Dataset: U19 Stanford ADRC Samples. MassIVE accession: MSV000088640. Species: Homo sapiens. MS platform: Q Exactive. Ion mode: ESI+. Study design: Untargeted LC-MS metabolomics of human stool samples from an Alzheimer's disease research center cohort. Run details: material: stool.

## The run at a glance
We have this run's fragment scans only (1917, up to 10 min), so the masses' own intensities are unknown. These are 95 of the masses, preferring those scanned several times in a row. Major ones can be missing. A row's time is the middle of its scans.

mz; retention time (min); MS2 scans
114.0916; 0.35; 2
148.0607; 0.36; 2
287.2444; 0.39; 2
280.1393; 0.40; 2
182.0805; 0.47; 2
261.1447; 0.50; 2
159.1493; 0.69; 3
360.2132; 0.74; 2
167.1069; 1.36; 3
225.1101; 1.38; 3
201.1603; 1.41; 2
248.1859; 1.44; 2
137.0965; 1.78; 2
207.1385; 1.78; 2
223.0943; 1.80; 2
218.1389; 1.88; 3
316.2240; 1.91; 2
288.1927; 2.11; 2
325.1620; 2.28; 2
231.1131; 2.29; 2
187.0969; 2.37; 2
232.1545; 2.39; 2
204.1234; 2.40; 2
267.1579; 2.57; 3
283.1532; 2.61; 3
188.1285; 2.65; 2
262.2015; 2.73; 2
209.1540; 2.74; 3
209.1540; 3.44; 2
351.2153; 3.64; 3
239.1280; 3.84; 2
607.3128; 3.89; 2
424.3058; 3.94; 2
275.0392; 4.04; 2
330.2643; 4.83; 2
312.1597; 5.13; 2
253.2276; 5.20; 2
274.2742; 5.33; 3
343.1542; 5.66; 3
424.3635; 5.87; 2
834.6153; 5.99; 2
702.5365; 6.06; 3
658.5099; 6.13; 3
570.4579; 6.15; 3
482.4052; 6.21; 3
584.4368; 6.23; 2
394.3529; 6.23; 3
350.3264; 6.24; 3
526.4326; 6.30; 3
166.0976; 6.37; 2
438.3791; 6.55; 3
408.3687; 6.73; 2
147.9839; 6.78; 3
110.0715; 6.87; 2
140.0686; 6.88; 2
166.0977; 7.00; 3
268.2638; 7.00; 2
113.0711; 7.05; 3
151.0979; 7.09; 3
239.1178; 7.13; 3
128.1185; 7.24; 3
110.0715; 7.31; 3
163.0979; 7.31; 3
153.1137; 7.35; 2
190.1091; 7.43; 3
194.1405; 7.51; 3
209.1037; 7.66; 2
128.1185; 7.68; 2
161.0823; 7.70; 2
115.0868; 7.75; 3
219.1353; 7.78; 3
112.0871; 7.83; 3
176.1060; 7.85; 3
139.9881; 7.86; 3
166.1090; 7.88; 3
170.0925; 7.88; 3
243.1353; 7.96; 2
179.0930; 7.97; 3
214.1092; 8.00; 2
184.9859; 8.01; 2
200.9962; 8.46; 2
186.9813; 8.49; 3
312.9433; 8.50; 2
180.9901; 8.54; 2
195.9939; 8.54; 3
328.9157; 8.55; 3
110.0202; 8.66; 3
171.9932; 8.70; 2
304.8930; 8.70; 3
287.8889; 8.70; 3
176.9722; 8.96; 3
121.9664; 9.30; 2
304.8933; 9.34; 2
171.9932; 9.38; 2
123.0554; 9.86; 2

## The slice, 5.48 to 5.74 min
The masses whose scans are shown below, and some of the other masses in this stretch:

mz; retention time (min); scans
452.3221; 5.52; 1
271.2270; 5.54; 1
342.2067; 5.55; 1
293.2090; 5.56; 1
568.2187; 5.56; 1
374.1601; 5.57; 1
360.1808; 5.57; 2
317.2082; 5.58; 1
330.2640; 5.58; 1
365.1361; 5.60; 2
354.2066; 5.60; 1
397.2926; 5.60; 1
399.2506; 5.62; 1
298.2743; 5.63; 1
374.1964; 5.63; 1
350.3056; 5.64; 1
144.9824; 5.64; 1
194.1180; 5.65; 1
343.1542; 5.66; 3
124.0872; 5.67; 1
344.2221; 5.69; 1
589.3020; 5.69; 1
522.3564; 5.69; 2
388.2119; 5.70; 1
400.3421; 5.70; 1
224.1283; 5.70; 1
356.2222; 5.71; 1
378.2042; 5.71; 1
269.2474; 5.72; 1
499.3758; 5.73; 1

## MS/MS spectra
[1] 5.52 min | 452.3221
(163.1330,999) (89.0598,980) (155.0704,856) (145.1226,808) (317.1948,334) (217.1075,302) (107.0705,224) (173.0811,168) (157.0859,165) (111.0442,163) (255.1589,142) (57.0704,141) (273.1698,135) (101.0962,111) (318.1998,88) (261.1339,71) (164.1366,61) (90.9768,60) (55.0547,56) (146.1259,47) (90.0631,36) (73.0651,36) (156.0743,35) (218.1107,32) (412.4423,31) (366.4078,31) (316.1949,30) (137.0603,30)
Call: [M+NH4]+ of C22H42O8; best candidate, uncertain: Bis[2-(2-butoxyethoxy)ethyl] hexandioate, CCCCOCCOCCOC(=O)CCCCC(=O)OCCOCCOCCCC. Estimated probability 0.70.
Assigned peaks:
- 55.0547 = C4H7+
- 57.0704 = C4H9+
- 89.0598 = C4H9O2+
- 101.0962 = C6H13O+
- 107.0705 = C4H11O3+
- 111.0442 = C6H7O2+
- 145.1226 = C8H17O2+
- 155.0704 = C8H11O3+
- 157.0859 = C8H13O3+
- 163.1330 = C8H19O3+
- 173.0811 = C8H13O4+
- 217.1075 = C10H17O5+
Structure candidates for C22H42O8 [M+NH4]+, most likely first:
- 0.70 Bis[2-(2-butoxyethoxy)ethyl] hexandioate, CCCCOCCOCCOC(=O)CCCCC(=O)OCCOCCOCCCC
- 0.03 bis[2-(2-butoxyethoxy)ethyl] 2-propylpropanedioate, CCCCOCCOCCOC(=O)C(CCC)C(=O)OCCOCCOCCCC
- 0.27 none of these

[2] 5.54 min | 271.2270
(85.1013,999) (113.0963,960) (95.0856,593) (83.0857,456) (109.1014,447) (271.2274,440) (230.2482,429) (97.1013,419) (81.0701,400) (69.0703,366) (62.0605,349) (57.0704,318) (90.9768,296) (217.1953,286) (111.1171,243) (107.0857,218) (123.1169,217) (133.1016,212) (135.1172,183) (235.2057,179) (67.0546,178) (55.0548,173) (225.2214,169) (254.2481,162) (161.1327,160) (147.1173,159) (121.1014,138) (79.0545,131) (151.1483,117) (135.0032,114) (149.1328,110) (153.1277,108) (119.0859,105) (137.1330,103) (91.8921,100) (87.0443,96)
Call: Likely formula C16H30O3 ([M+H]+, ion C16H31O3+). Estimated probability 0.90.
Assigned peaks:
- 55.0548 = C4H7+
- 57.0704 = C4H9+
- 67.0546 = C5H7+
- 69.0703 = C5H9+
- 79.0545 = C6H7+
- 81.0701 = C6H9+
- 83.0857 = C6H11+
- 85.1013 = C6H13+
- 87.0443 = C4H7O2+
- 95.0856 = C7H11+
- 97.1013 = C7H13+
- 107.0857 = C8H11+
- 109.1014 = C8H13+
- 111.1171 = C8H15+
- 113.0963 = C7H13O+
- 119.0859 = C9H11+
- 121.1014 = C9H13+
- 123.1169 = C9H15+
- 133.1016 = C10H13+
- 135.1172 = C10H15+
- 137.1330 = C10H17+
- 147.1173 = C11H15+
- 149.1328 = C11H17+
- 151.1483 = C11H19+
- 153.1277 = C10H17O+
- 217.1953 = C16H25+
- 225.2214 = C15H29O+
- 235.2057 = C16H27O+
- 271.2274 = precursor

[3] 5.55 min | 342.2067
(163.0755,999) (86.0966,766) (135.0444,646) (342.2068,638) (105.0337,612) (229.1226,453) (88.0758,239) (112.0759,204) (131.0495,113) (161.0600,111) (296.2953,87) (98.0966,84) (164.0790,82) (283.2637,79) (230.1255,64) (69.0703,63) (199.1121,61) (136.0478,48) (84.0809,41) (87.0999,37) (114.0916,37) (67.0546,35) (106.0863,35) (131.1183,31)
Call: Ion formula C21H28NO3+; adduct and structure open. Estimated probability 1.00. Likely class: Benzodioxoles.
Assigned peaks:
- 69.0703 = C5H9+
- 84.0809 = C5H10N+
- 86.0966 = C5H12N+
- 88.0758 = C4H10NO+
- 98.0966 = C6H12N+
- 105.0337 = C7H5O+
- 112.0759 = C6H10NO+
- 131.0495 = C9H7O+
- 135.0444 = C8H7O2+
- 161.0600 = C10H9O2+
- 163.0755 = C10H11O2+
- 199.1121 = C14H15O+
- 229.1226 = C15H17O2+
- 342.2068 = precursor

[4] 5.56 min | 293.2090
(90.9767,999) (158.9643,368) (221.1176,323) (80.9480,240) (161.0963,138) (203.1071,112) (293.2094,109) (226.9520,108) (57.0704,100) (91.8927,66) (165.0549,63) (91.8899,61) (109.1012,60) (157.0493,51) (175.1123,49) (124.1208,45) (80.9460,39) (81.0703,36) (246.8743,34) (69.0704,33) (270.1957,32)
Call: Appears at about the same time as scan 2, and together they fit one molecule, C16H30O3, as [M+H]+ there and [M+Na]+ here. The ion is then C16H30NaO3+.

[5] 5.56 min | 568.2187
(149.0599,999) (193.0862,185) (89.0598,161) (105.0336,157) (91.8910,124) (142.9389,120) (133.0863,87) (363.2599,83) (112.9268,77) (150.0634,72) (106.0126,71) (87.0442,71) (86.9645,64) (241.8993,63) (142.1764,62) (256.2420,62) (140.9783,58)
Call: Likely formula C30H30O10 ([M+NH4]+, ion C30H34NO10+). This scan alone may not settle the call. Estimated probability 0.84.
Assigned peaks:
- 87.0442 = C4H7O2+
- 89.0598 = C4H9O2+
- 105.0336 = C7H5O+
- 133.0863 = C6H13O3+
- 149.0599 = C9H9O2+
- 193.0862 = C11H13O3+
Structure candidates for C30H30O10 [M+NH4]+, most likely first:
- 0.15 O=C(OCCOCCOC(=O)c1ccccc1C(=O)OCCOCCOC(=O)c1ccccc1)c1ccccc1 (in silico)
- 0.85 none of these

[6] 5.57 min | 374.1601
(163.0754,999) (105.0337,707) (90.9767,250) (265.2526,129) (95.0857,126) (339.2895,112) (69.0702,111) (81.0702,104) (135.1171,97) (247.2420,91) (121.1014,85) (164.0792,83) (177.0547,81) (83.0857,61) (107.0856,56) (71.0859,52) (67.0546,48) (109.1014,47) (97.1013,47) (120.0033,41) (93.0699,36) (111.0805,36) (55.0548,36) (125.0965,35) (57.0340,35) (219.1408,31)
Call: Likely formula C20H20O6 ([M+NH4]+, ion C20H24NO6+). Estimated probability 0.92. Likely class: Benzene and substituted derivatives.
Assigned peaks:
- 67.0546 = C5H7+
- 69.0702 = C5H9+
- 71.0859 = C5H11+
- 81.0702 = C6H9+
- 83.0857 = C6H11+
- 95.0857 = C7H11+
- 97.1013 = C7H13+
- 105.0337 = C7H5O+
- 107.0856 = C8H11+
- 109.1014 = C8H13+
- 121.1014 = C9H13+
- 135.1171 = C10H15+
- 163.0754 = C10H11O2+
- 177.0547 = C10H9O3+

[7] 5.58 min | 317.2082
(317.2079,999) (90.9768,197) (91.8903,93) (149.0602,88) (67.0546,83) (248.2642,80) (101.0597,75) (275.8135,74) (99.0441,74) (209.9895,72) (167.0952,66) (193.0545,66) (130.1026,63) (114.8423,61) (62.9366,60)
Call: Ion formula C18H30NaO3+; adduct and structure open. Another ion of the same compound would help confirm this.

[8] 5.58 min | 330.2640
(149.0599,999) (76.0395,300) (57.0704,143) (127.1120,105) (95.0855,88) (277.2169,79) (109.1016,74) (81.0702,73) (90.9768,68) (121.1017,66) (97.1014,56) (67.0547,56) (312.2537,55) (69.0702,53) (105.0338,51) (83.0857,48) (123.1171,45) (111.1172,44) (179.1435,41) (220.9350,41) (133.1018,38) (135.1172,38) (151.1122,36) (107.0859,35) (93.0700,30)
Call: Likely formula C18H35NO4 ([M+H]+, ion C18H36NO4+). Estimated probability 0.96. Likely class: Carboxylic acids and derivatives.
Assigned peaks:
- 57.0704 = C4H9+
- 67.0547 = C5H7+
- 69.0702 = C5H9+
- 76.0395 = C2H6NO2+
- 81.0702 = C6H9+
- 83.0857 = C6H11+
- 95.0855 = C7H11+
- 97.1014 = C7H13+
- 105.0338 = C7H5O+
- 109.1016 = C8H13+
- 111.1172 = C8H15+
- 121.1017 = C9H13+
- 123.1171 = C9H15+
- 127.1120 = C8H15O+
- 149.0599 = C9H9O2+
- 179.1435 = C12H19O+
- 277.2169 = C18H29O2+
- 312.2537 = C18H34NO3+
Structure candidates for C18H35NO4 [M+H]+, most likely first:
- 0.28 3-hydroxyhexadecanoyl glycine, CCCCCCCCCCCCCC(O)CC(=O)NCC(=O)O
- 0.72 none of these

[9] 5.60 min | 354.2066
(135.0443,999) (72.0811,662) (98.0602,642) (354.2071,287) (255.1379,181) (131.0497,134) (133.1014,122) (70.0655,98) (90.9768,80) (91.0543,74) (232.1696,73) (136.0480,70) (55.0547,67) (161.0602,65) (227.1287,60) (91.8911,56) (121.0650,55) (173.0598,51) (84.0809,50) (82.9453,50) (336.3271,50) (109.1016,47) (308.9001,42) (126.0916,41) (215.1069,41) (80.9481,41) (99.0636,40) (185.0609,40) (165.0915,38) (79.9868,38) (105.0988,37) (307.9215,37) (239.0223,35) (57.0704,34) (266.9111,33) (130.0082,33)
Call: Ion formula C22H28NO3+; adduct and structure open. Estimated probability 1.00. Likely class: Benzodioxoles.
Assigned peaks:
- 55.0547 = C4H7+
- 70.0655 = C4H8N+
- 72.0811 = C4H10N+
- 84.0809 = C5H10N+
- 91.0543 = C7H7+
- 98.0602 = C5H8NO+
- 109.1016 = C8H13+
- 121.0650 = C8H9O+
- 126.0916 = C7H12NO+
- 131.0497 = C9H7O+
- 133.1014 = C10H13+
- 135.0443 = C8H7O2+
- 161.0602 = C10H9O2+
- 173.0598 = C11H9O2+
- 215.1069 = C14H15O2+
- 232.1696 = C15H22NO+
- 255.1379 = C17H19O2+
- 354.2071 = precursor

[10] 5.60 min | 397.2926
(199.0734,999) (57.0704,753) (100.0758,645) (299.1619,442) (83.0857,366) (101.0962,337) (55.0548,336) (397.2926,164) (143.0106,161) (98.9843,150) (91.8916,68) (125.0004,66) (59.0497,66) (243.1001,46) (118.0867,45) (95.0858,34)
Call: Small ions: 101.0962 C6H13O+, 100.0758 C5H10NO+, 83.0857 C6H11+, 59.0497 C3H7O+, 57.0704 C4H9+, 55.0548 C4H7+. Formula: undetermined. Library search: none.

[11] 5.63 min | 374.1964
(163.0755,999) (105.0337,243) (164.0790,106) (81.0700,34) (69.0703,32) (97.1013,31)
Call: Likely formula C21H24O5 ([M+NH4]+, ion C21H28NO5+). Estimated probability 0.87.
Assigned peaks:
- 105.0337 = C7H5O+
- 163.0755 = C10H11O2+
Structure candidates for C21H24O5 [M+NH4]+, most likely first:
- 0.16 CC(COC(C)C(C)OC(=O)c1ccccc1)OC(=O)c1ccccc1 (in silico)
- 0.84 none of these

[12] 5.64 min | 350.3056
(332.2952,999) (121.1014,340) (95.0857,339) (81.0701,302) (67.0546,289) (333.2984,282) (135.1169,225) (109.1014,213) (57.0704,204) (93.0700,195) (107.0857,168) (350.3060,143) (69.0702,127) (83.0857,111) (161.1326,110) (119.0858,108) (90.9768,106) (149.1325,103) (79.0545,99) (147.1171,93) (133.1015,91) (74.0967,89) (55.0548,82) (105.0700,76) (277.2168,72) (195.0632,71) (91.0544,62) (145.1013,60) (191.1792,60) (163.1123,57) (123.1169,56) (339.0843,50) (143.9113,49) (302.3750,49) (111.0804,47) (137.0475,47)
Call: Ion formula C22H40NO2+; adduct and structure open. Estimated probability 1.00.
Assigned peaks:
- 55.0548 = C4H7+
- 57.0704 = C4H9+
- 67.0546 = C5H7+
- 69.0702 = C5H9+
- 74.0967 = C4H12N+
- 79.0545 = C6H7+
- 81.0701 = C6H9+
- 83.0857 = C6H11+
- 91.0544 = C7H7+
- 93.0700 = C7H9+
- 95.0857 = C7H11+
- 105.0700 = C8H9+
- 107.0857 = C8H11+
- 109.1014 = C8H13+
- 111.0804 = C7H11O+
- 119.0858 = C9H11+
- 121.1014 = C9H13+
- 123.1169 = C9H15+
- 133.1015 = C10H13+
- 135.1169 = C10H15+
- 145.1013 = C11H13+
- 147.1171 = C11H15+
- 149.1325 = C11H17+
- 161.1326 = C12H17+
- 163.1123 = C11H15O+
- 191.1792 = C14H23+
- 277.2168 = C18H29O2+
- 332.2952 = C22H38NO+
- 350.3060 = precursor

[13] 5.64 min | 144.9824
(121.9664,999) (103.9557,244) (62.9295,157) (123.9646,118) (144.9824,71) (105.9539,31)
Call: Likely inorganic or metal-containing ion. Estimated probability 0.80.

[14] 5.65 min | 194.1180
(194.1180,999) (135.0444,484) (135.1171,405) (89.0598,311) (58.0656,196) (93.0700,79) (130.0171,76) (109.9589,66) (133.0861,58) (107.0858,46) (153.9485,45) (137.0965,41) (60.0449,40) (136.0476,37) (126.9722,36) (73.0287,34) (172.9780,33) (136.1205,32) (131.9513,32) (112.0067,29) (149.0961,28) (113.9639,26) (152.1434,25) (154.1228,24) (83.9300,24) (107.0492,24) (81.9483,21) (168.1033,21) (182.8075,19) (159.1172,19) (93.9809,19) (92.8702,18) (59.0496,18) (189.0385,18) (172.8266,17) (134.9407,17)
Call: Best ion formula, uncertain: C11H16NO2+. Estimated probability 0.80.
Assigned peaks:
- 58.0656 = C3H8N+
- 60.0449 = C2H6NO+
- 73.0287 = C3H5O2+
- 93.0700 = C7H9+
- 107.0492 = C7H7O+
- 107.0858 = C8H11+
- 135.0444 = C8H7O2+
- 135.1171 = C10H15+
- 137.0965 = C9H13O+
- 149.0961 = C10H13O+
- 194.1180 = precursor

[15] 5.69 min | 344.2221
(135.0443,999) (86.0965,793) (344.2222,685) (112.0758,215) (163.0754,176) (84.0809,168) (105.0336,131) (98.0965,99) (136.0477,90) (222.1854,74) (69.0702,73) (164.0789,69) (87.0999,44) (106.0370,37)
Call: Ion formula C21H30NO3+; adduct and structure open. Estimated probability 1.00. Likely class: Benzodioxoles. May be an in-source fragment.
Assigned peaks:
- 69.0702 = C5H9+
- 84.0809 = C5H10N+
- 86.0965 = C5H12N+
- 98.0965 = C6H12N+
- 105.0336 = C7H5O+
- 112.0758 = C6H10NO+
- 135.0443 = C8H7O2+
- 163.0754 = C10H11O2+
- 222.1854 = C14H24NO+
- 344.2222 = precursor

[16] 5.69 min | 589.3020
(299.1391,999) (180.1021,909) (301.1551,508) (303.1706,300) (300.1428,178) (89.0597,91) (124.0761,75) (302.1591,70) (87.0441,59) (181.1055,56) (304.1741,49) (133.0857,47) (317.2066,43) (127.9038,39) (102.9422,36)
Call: [M+H]+ of C33H40N4O6; a weak lead is C=CC1=C(C)C(Cc2[nH]c(Cc3[nH]c(C=C4NC(=O)C(C)=C4CC)c(C)c3CCC(=O)O)c(CCC(=O)O)c2C)NC1=O or something close to it. Estimated probability 0.51.
Assigned peaks:
- 87.0441 = C4H7O2+
- 124.0761 = C7H10NO+
- 180.1021 = C10H14NO2+
- 299.1391 = C17H19N2O3+
- 301.1551 = C17H21N2O3+
- 303.1706 = C17H23N2O3+
- 317.2066 = C15H29N2O5+

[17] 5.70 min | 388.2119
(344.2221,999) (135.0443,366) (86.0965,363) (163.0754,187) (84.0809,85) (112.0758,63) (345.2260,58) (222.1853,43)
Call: Likely formula C22H29NO5 ([M+H]+, ion C22H30NO5+). Estimated probability 0.91. Likely class: Benzodioxoles.
Assigned peaks:
- 84.0809 = C5H10N+
- 86.0965 = C5H12N+
- 112.0758 = C6H10NO+
- 135.0443 = C8H7O2+
- 163.0754 = C10H11O2+
- 222.1853 = C14H24NO+
- 344.2221 = C21H30NO3+

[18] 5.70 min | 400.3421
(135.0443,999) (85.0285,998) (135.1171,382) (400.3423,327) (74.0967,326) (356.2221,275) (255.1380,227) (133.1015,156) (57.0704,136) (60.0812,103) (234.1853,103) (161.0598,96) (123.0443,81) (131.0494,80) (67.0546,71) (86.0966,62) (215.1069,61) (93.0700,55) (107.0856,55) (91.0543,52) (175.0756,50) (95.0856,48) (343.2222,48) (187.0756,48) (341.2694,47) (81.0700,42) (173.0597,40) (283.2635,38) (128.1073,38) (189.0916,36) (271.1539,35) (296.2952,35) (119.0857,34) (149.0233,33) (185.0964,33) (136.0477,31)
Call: [M+H]+ of CAR 16:0, C23H45NO4 (rule-based lipid annotation).
Assigned peaks:
- 57.0704 = C4H9+
- 60.0812 = C3H10N+
- 67.0546 = C5H7+
- 74.0967 = C4H12N+
- 81.0700 = C6H9+
- 85.0285 = C4H5O2+
- 86.0966 = C5H12N+
- 91.0543 = C7H7+
- 93.0700 = C7H9+
- 95.0856 = C7H11+
- 107.0856 = C8H11+
- 123.0443 = C7H7O2+
- 131.0494 = C9H7O+
- 133.1015 = C10H13+
- 135.0443 = C8H7O2+
- 135.1171 = C10H15+
- 341.2694 = C20H37O4+
- 400.3423 = precursor

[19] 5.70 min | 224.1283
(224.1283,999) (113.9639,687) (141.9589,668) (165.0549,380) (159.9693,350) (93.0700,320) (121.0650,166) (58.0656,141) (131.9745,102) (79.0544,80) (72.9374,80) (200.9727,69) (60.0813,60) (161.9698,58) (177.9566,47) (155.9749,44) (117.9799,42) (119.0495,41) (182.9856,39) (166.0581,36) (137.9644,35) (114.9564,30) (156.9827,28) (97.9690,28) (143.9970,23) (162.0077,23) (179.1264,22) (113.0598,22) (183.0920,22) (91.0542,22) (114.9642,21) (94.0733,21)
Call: Ion formula C12H18NO3+; adduct and structure open. This scan alone may not settle the call.

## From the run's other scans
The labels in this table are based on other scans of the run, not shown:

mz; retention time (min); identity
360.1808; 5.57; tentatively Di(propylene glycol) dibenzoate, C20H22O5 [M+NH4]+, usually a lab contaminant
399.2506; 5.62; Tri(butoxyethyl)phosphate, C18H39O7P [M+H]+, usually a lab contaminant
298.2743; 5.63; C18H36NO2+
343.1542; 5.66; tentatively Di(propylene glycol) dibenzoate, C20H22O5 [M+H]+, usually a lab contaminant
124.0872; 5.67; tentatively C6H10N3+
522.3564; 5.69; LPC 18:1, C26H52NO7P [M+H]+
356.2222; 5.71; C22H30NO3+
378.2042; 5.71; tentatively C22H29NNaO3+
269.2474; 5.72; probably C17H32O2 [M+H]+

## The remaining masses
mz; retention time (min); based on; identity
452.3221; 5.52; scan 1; tentatively Bis[2-(2-butoxyethoxy)ethyl] hexandioate, C22H42O8 [M+NH4]+, usually a lab contaminant
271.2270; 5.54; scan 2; probably C16H30O3 [M+H]+
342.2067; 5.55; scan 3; C21H28NO3+
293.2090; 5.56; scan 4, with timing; probably [M+Na]+ of the molecule that gives 271.2270 (C16H30O3)
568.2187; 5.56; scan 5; probably C30H30O10 [M+NH4]+
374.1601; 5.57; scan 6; probably C20H20O6 [M+NH4]+
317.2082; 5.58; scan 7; probably C18H30NaO3+
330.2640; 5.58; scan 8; probably C18H35NO4 [M+H]+
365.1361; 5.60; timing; probably [M+Na]+ of the molecule that gives 343.1542 (tentatively Di(propylene glycol) dibenzoate), usually a lab contaminant
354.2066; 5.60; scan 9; C22H28NO3+
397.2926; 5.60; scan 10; not assigned
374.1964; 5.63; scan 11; probably C21H24O5 [M+NH4]+
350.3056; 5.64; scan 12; C22H40NO2+
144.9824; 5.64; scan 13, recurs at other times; probably an inorganic or metal-containing ion (perhaps background, or a peak's tail)
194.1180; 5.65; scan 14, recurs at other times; tentatively C11H16NO2+ (perhaps background, or a peak's tail)
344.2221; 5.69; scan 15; C21H30NO3+
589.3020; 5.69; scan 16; tentatively C=CC1=C(C)C(Cc2[nH]c(Cc3[nH]c(C=C4NC(=O)C(C)=C4CC)c(C)c3CCC(=O)O)c(CCC(=O)O)c2C)NC1=O or an isomer, C33H40N4O6 [M+H]+
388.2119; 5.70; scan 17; probably C22H29NO5 [M+H]+
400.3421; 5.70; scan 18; CAR 16:0, C23H45NO4 [M+H]+
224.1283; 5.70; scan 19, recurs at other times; probably C12H18NO3+ (perhaps background, or a peak's tail)
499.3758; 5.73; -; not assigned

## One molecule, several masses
- At 5.54 min, 2 masses probably come from one molecule, C16H30O3: 271.2270 [M+H]+ and 293.2090 [M+Na]+.
- At 5.66 min, 2 masses probably come from one molecule, tentatively Di(propylene glycol) dibenzoate (C20H22O5), usually a lab contaminant: 343.1542 [M+H]+ and 365.1361 [M+Na]+.